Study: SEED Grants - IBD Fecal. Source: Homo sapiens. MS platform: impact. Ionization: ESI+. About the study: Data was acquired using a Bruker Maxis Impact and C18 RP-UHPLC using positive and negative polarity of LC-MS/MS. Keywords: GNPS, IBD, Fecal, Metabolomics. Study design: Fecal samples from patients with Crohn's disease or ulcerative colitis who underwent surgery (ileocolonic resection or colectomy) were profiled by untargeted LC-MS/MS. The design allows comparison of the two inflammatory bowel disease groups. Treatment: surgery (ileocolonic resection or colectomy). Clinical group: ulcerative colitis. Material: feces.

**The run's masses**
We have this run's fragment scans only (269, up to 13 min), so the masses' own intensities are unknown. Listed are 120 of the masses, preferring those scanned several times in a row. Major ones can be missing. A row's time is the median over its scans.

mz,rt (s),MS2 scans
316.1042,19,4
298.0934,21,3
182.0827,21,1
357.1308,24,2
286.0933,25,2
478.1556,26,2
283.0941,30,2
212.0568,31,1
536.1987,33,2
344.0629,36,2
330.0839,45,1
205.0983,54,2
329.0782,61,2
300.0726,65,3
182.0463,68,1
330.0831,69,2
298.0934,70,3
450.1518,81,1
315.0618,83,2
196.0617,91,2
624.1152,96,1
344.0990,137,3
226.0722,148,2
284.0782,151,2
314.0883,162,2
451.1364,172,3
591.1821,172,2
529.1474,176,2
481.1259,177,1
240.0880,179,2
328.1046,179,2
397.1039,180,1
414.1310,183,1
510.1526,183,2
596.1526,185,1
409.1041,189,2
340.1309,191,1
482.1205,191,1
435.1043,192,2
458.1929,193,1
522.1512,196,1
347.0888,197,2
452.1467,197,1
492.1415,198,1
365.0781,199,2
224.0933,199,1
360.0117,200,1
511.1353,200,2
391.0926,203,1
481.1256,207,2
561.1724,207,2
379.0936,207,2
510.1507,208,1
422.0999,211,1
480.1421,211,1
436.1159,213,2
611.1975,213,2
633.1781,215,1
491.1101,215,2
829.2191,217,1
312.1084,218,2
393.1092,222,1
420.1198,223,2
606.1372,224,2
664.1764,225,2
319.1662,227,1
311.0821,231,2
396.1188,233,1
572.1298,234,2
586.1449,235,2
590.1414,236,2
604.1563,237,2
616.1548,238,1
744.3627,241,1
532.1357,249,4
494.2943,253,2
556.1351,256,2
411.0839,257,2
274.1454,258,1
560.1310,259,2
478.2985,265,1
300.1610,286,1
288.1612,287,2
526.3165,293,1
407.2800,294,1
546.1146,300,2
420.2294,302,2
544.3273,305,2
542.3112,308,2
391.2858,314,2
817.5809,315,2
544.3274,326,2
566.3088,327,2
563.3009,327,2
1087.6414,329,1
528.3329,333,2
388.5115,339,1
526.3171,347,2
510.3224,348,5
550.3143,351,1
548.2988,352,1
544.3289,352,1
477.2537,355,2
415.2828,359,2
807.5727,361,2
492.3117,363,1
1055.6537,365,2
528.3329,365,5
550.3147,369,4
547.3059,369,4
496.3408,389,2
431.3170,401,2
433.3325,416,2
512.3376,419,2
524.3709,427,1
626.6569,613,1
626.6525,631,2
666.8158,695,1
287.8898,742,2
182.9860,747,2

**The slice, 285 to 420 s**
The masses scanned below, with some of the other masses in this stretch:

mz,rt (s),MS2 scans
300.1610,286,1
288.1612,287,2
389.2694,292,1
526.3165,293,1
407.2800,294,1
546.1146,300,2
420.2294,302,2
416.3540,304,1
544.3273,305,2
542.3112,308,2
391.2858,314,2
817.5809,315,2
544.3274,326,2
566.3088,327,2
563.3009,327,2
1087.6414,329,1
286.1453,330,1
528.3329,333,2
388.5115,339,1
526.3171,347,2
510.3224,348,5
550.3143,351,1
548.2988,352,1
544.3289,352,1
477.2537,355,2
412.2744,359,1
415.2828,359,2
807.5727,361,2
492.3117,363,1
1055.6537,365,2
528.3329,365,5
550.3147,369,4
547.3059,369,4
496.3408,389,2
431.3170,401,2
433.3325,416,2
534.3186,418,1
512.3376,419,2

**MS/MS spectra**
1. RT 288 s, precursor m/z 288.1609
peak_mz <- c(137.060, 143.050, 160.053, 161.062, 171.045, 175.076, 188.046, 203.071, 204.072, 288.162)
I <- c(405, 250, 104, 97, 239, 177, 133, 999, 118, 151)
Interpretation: Ion formula C17H22NO3+; adduct and structure open. Likely class: Phenols.
Peak formulas, by exact mass:
137.060 C8H9O2+ (C9H13NO lost)
143.050 C10H7O+ (C7H15NO2 lost)
161.062 C10H9O2+ (C7H13NO lost)
171.045 C11H7O2+ (C6H15NO lost)
175.076 C11H11O2+ (C6H11NO lost)
203.071 C12H11O3+ (C5H11N lost)
288.162 precursor

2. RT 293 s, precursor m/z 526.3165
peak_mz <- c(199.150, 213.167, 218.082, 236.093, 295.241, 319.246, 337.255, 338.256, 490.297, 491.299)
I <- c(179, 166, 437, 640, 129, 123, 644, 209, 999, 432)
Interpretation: Precursor loses 2 H2O to 490.297.

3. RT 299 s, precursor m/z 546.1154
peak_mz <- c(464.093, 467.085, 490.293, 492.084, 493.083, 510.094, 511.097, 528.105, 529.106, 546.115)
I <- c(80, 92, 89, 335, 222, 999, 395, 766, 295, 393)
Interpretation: C27H20N3O10+; most likely C27H19N3O10 as [M+H]+. No structure assigned.
Structure candidates for C27H19N3O10 [M+H]+, most likely first:
O=C(O)c1cc(N=C2C=C(Nc3ccc(O)c(C(=O)O)c3)C(=Nc3ccc(O)c(C(=O)O)c3)C=C2O)ccc1O (0.17)
something else (0.83)
Peak formulas, by exact mass:
464.093 C26H14N3O6+
492.084 C27H14N3O7+ (3 H2O lost)
510.094 C27H16N3O8+ (2 H2O lost)
528.105 C27H18N3O9+ (H2O lost)
546.115 precursor

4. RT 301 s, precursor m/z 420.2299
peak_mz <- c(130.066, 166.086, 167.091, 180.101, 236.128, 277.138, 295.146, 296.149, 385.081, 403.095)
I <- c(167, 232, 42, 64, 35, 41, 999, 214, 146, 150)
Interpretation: Tentative composition C25H30N3O3+.
Peak formulas, by exact mass:
130.066 C9H8N+
166.086 C9H12NO2+
277.138 C18H17N2O+ (C7H13NO2 lost)
295.146 C18H19N2O2+ (C7H11NO lost)

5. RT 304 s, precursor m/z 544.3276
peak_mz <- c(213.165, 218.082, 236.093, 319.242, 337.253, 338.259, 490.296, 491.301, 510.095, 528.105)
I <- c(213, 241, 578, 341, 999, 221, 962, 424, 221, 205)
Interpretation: C31H46NO7+; most likely C31H45NO7 as [M+H]+. No structure assigned. Likely class: Steroids and steroid derivatives.
Structure candidates for C31H45NO7 [M+H]+, most likely first:
CC(CCC(=O)Nc1ccc(O)c(C(=O)O)c1)C1CCC2C3C(O)CC4CC(O)CCC4(C)C3CC(O)C12C (in silico) (0.19)
something else (0.81)
Peak formulas, by exact mass:
213.165 C16H21+
218.082 C12H12NO3+
236.093 C12H14NO4+
319.242 C24H31+
337.253 C24H33O+

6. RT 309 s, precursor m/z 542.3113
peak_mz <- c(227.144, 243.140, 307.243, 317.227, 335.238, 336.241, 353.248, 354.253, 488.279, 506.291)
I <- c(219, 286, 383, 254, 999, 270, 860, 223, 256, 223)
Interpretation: Tentative composition C31H44NO7+. Likely class: Steroids and steroid derivatives.
Structure candidates for C31H43NO7 [M+H]+, most likely first:
Cc1ccc(OC(=O)CCC(C)C2CCC3C4C(O)CC5CC(O)CCC5(C)C4CC(=O)C23C)c([N+](=O)[O-])c1 (in silico) (0.17)
something else (0.83)
Peak formulas, by exact mass:
227.144 C16H19O+
243.140 C16H19O2+
307.243 C23H31+
317.227 C24H29+
335.238 C24H31O+
353.248 C24H33O2+ (C7H11NO5 lost)
506.291 C31H40NO5+ (2 H2O lost)

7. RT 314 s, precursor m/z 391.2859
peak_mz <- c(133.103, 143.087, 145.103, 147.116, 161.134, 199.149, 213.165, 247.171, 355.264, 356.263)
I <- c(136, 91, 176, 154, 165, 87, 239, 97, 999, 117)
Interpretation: Neutral formula C24H40O5 ([M+H-H2O]+); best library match cholic acid, SMILES CC(CCC(=O)O)C1CCC2C3C(O)CC4CC(O)CCC4(C)C3CC(O)C12C. Alternative with the same formula: Cygnocholic acid (CC(CCC(=O)O)C1CC(O)C2C3C(O)CC4CC(O)CCC4(C)C3CCC12C). Belongs to Lipids and lipid-like molecules / Steroids and steroid derivatives.
Peak formulas, by exact mass:
133.103 C10H13+
145.103 C11H13+
147.116 C11H15+
161.134 C12H17+
199.149 C15H19+ (C9H20O4 lost)
213.165 C16H21+ (C8H18O4 lost)
247.171 C16H23O2+ (C8H16O2 lost)
355.264 C24H35O2+ (2 H2O lost)

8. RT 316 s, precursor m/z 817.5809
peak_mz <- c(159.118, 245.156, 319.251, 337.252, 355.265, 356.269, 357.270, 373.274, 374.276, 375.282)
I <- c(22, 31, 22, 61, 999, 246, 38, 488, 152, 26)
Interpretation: Appears at about the same time as scan 7, and together they fit one molecule, C24H40O5, as [M+H-H2O]+ there and [2M+H]+ here. That would make the ion C48H81O10+.
Peak formulas, by exact mass:
337.252 C24H33O+
355.265 C24H35O2+
373.274 C24H37O3+

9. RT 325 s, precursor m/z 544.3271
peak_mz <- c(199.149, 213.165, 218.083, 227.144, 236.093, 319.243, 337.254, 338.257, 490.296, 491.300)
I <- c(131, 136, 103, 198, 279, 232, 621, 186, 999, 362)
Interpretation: C31H46NO7+; most likely C31H45NO7 as [M+H]+. No structure assigned. Likely class: Steroids and steroid derivatives.
Structure candidates for C31H45NO7 [M+H]+, most likely first:
CC(CCC(=O)Nc1ccc(O)c(C(=O)O)c1)C1CCC2C3C(O)CC4CC(O)CCC4(C)C3CC(O)C12C (in silico) (0.19)
something else (0.81)
Peak formulas, by exact mass:
199.149 C15H19+
213.165 C16H21+
218.083 C12H12NO3+
227.144 C16H19O+
236.093 C12H14NO4+
319.243 C24H31+
337.254 C24H33O+
490.296 C31H40NO4+ (3 H2O lost)

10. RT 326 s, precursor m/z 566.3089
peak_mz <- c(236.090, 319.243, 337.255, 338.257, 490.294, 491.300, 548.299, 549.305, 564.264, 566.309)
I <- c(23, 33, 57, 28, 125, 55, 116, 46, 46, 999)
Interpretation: Appears at about the same time as scan 9, and the two masses fit one molecule, C31H45NO7, as [M+H]+ there and [M+Na]+ here. That would make the ion C31H45NNaO7+.
Structure candidates for C31H45NO7 [M+Na]+, most likely first:
CC(CCC(=O)Nc1ccc(O)c(C(=O)O)c1)C1CCC2C3C(O)CC4CC(O)CCC4(C)C3CC(O)C12C (in silico) (0.17)
something else (0.83)
Peak formulas, by exact mass:
236.090 C10H15NNaO4+
490.294 C29H41NNaO4+ (C2H4O3 lost)
548.299 C31H43NNaO6+ (H2O lost)
566.309 precursor

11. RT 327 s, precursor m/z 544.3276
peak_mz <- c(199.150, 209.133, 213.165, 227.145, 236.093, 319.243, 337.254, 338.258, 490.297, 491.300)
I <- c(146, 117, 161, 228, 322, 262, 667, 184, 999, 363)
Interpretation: Ion formula C31H46NO7+; adduct and structure open. Likely class: Steroids and steroid derivatives.
Peak formulas, by exact mass:
199.150 C15H19+
209.133 C16H17+
213.165 C16H21+
227.145 C16H19O+
236.093 C12H14NO4+
319.243 C24H31+
337.254 C24H33O+
490.297 C31H40NO4+ (3 H2O lost)

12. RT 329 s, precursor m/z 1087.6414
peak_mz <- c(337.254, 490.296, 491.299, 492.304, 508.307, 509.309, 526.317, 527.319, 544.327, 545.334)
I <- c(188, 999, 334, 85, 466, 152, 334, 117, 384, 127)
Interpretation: Appears at about the same time as scan 9, and together they fit one molecule, C31H45NO7, as [M+H]+ there and [2M+H]+ here. So this ion is probably C62H91N2O14+.

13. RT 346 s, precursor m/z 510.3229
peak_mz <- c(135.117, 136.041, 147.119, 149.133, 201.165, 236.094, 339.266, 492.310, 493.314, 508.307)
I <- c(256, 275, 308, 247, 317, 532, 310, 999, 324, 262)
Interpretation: Tentative composition C31H44NO5+.
Structure candidates for C31H45NO6 [M+H-H2O]+, most likely first:
CC(CCC(=O)Nc1ccc(O)c(C(=O)O)c1)C1CCC2C3CCC4CC(O)CCC4(C)C3CC(O)C12C (in silico) (0.20)
something else (0.80)
Peak formulas, by exact mass:
135.117 C10H15+
136.041 C7H6NO2+
147.119 C11H15+
149.133 C11H17+
201.165 C15H21+
236.094 C12H14NO4+

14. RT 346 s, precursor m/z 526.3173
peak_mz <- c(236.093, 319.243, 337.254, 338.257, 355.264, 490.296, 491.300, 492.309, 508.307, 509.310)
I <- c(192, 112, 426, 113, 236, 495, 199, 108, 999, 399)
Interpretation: Tentative composition C31H44NO6+. Likely class: Steroids and steroid derivatives.
Structure candidates for C31H43NO6 [M+H]+, most likely first:
CC(CCC(=O)Nc1ccc(O)c(C(=O)O)c1)C1CCC2C3C(O)CC4CC(=O)CCC4(C)C3CCC12C (in silico) (0.17)
something else (0.83)
Peak formulas, by exact mass:
236.093 C12H14NO4+
319.243 C24H31+
337.254 C24H33O+ (C7H11NO5 lost)
355.264 C24H35O2+ (C7H9NO4 lost)
490.296 C31H40NO4+ (2 H2O lost)
508.307 C31H42NO5+ (H2O lost)

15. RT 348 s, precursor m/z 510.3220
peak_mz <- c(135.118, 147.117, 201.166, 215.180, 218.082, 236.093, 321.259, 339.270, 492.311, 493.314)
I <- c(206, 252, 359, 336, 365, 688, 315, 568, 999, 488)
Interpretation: Ion formula C31H44NO5+; adduct and structure open. Likely class: Steroids and steroid derivatives.
Peak formulas, by exact mass:
135.118 C10H15+
147.117 C11H15+
201.166 C15H21+
215.180 C16H23+
218.082 C12H12NO3+
236.093 C12H14NO4+
321.259 C24H33+ (C7H11NO5 lost)
339.270 C24H35O+ (C7H9NO4 lost)
492.311 C31H42NO4+ (H2O lost)

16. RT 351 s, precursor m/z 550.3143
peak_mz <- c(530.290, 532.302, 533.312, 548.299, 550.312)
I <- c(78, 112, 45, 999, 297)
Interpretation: Ion formula C31H45NNaO6+; adduct and structure open. A better scan would help confirm this.

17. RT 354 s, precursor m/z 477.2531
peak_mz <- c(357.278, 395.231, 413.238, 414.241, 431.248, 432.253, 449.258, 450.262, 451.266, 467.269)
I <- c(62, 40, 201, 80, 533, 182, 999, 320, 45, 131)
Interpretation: Precursor loses CO to 449.258, CH2O2 to 431.248, CH2O2 + H2O to 413.238.

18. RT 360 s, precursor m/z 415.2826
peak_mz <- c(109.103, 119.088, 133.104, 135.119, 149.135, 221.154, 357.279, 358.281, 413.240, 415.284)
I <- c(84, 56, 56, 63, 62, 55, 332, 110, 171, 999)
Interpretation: [M+Na]+ of C24H40O4; probably Deoxycholic acid, CC(CCC(=O)O)C1CCC2C3CCC4CC(O)CCC4(C)C3CC(O)C12C or a near isomer. Likely class: Steroids and steroid derivatives.
Structure candidates for C24H40O4 [M+Na]+, most likely first:
Deoxycholic acid, CC(CCC(=O)O)C1CCC2C3CCC4CC(O)CCC4(C)C3CC(O)C12C (0.33)
CC(CCC(=O)O)C1CCC2C3CCC4CC(O)CCC4(C)C3C(O)CC12C (0.08)
CC(CCC(=O)O)C1CC(O)C2C3CCC4CC(O)CCC4(C)C3CCC12C (0.04)
Avideoxycholic acid, CC(CCC(=O)O)C1C(O)CC2C3CCC4CC(O)CCC4(C)C3CCC21C (0.04)
1beta,3alpha-Dihydroxy-5beta-cholan-24-oic Acid, CC(CCC(=O)O)C1CCC2C3CCC4CC(O)CC(O)C4(C)C3CCC12C (0.03)
something else (0.48)
Peak formulas, by exact mass:
109.103 C8H13+
135.119 C10H15+
415.284 precursor

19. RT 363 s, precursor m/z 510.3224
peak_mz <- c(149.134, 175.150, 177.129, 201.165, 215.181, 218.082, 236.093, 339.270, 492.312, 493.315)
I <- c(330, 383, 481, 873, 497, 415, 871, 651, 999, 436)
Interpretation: Tentative composition C31H44NO5+.
Structure candidates for C31H45NO6 [M+H-H2O]+, most likely first:
CC(CCC(=O)Nc1ccc(O)c(C(=O)O)c1)C1CCC2C3CCC4CC(O)CCC4(C)C3CC(O)C12C (in silico) (0.20)
something else (0.80)
Peak formulas, by exact mass:
149.134 C11H17+
175.150 C13H19+
177.129 C12H17O+
201.165 C15H21+
215.181 C16H23+
218.082 C12H12NO3+
236.093 C12H14NO4+
339.270 C24H35O+ (C7H9NO4 lost)
492.312 C31H42NO4+ (H2O lost)

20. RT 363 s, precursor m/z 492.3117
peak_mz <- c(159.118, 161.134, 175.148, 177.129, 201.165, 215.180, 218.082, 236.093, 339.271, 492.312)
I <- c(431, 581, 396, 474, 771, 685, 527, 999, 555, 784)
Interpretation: Tentative composition C31H42NO4+. Likely class: Steroids and steroid derivatives.
Peak formulas, by exact mass:
159.118 C12H15+
161.134 C12H17+
175.148 C13H19+
177.129 C12H17O+
201.165 C15H21+
215.180 C16H23+
218.082 C12H12NO3+
236.093 C12H14NO4+
339.271 C24H35O+ (C7H7NO3 lost)
492.312 precursor

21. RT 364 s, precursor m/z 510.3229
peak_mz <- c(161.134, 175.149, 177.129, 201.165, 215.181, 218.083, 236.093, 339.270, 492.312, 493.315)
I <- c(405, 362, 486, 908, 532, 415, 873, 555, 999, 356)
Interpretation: Tentative composition C31H44NO5+.
Structure candidates for C31H45NO6 [M+H-H2O]+, most likely first:
CC(CCC(=O)Nc1ccc(O)c(C(=O)O)c1)C1CCC2C3CCC4CC(O)CCC4(C)C3CC(O)C12C (in silico) (0.20)
something else (0.80)
Peak formulas, by exact mass:
161.134 C12H17+
175.149 C13H19+
177.129 C12H17O+
201.165 C15H21+
215.181 C16H23+
218.083 C12H12NO3+
236.093 C12H14NO4+
339.270 C24H35O+ (C7H9NO4 lost)
492.312 C31H42NO4+ (H2O lost)

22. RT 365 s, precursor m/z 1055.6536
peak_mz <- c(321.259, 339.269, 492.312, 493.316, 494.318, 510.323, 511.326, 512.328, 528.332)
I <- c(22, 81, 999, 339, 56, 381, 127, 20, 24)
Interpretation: Ion formula C62H91N2O12+; adduct and structure open.

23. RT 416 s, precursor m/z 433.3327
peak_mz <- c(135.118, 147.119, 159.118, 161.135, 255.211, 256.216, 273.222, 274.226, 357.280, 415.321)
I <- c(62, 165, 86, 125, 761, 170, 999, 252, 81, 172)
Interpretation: Ion formula C27H45O4+; adduct and structure open.
Peak formulas, by exact mass:
135.118 C10H15+
147.119 C11H15+
159.118 C12H15+
161.135 C12H17+
255.211 C19H27+ (C8H18O4 lost)
273.222 C19H29O+ (C8H16O3 lost)
357.280 C24H37O2+ (C3H8O2 lost)
415.321 C27H43O3+ (H2O lost)

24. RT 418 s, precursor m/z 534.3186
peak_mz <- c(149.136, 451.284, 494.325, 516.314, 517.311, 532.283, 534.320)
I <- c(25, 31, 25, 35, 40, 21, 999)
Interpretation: C31H45NNaO5+; most likely C31H45NO5 as [M+Na]+. No structure assigned. Likely class: Steroids and steroid derivatives. This ion alone may not settle the call.
Peak formulas, by exact mass:
451.284 C27H40NaO4+ (C4H5NO lost)
516.314 C31H43NNaO4+ (H2O lost)
534.320 precursor

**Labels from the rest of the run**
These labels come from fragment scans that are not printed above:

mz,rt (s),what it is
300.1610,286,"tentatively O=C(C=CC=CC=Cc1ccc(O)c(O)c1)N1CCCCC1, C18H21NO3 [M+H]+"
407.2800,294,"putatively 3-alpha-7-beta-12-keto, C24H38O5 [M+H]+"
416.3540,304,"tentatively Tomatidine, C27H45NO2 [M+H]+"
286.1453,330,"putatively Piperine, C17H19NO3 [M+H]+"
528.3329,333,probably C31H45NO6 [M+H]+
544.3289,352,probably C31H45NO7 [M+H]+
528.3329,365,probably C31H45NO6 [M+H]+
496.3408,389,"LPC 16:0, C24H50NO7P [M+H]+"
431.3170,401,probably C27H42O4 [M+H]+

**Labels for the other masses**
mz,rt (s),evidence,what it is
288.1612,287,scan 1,C17H22NO3+
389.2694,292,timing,probably [M+H-H2O]+ of the molecule that gives 407.2800 (putatively 3-alpha-7-beta-12-keto)
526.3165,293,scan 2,unknown
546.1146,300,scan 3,probably C27H19N3O10 [M+H]+
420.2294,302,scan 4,tentatively C25H30N3O3+
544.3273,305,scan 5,probably C31H45NO7 [M+H]+
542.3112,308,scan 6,tentatively C31H44NO7+
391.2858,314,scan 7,"putatively cholic acid or an isomer, C24H40O5 [M+H-H2O]+"
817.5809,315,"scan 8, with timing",probably [2M+H]+ of the molecule that gives 391.2858 (putatively cholic acid or an isomer)
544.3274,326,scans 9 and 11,probably C31H45NO7 [M+H]+
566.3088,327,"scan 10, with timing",probably [M+Na]+ of the molecule that gives 544.3274 (C31H45NO7)
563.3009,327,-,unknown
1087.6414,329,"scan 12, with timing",probably [2M+H]+ of the molecule that gives 544.3274 (C31H45NO7)
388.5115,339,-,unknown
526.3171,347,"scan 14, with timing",probably [M+H-H2O]+ of the molecule that gives 544.3289 (C31H45NO7)
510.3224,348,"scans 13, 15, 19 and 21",tentatively C31H44NO5+
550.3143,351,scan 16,probably C31H45NNaO6+
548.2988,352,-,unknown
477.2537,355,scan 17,unknown
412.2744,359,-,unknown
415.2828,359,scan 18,"likely Deoxycholic acid or an isomer, C24H40O4 [M+Na]+"
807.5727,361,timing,probably [2M+Na]+ of the molecule that gives 415.2828 (likely Deoxycholic acid or an isomer)
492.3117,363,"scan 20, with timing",probably [M+H-2H2O]+ of the molecule that gives 528.3329 (C31H45NO6)
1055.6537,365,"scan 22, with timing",probably [2M+H]+ of the molecule that gives 528.3329 (C31H45NO6)
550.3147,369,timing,probably [M+Na]+ of the molecule that gives 528.3329 (C31H45NO6)
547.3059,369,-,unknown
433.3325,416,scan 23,C27H45O4+
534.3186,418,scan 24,probably C31H45NO5 [M+Na]+
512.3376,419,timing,probably [M+H]+ of the molecule that gives 534.3186 (C31H45NO5)

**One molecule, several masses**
- At 294 s, 2 masses probably come from one molecule, putatively 3-alpha-7-beta-12-keto (C24H38O5): 407.2800 [M+H]+ and 389.2694 [M+H-H2O]+.
- At 314 s, 2 masses probably come from one molecule, putatively cholic acid or an isomer (C24H40O5): 391.2858 [M+H-H2O]+ and 817.5809 [2M+H]+.
- At 326 s, 3 masses probably come from one molecule, C31H45NO7: 544.3274 [M+H]+, 566.3088 [M+Na]+ and 1087.6414 [2M+H]+.
- At 352 s, 2 masses probably come from one molecule, C31H45NO7: 544.3289 [M+H]+ and 526.3171 [M+H-H2O]+.
- At 359 s, 2 masses probably come from one molecule, likely Deoxycholic acid or an isomer (C24H40O4): 415.2828 [M+Na]+ and 807.5727 [2M+Na]+.
- At 365 s, 4 masses probably come from one molecule, C31H45NO6: 528.3329 [M+H]+, 550.3147 [M+Na]+, 492.3117 [M+H-2H2O]+ and 1055.6537 [2M+H]+.
- At 418 s, 2 masses probably come from one molecule, C31H45NO5: 534.3186 [M+Na]+ and 512.3376 [M+H]+.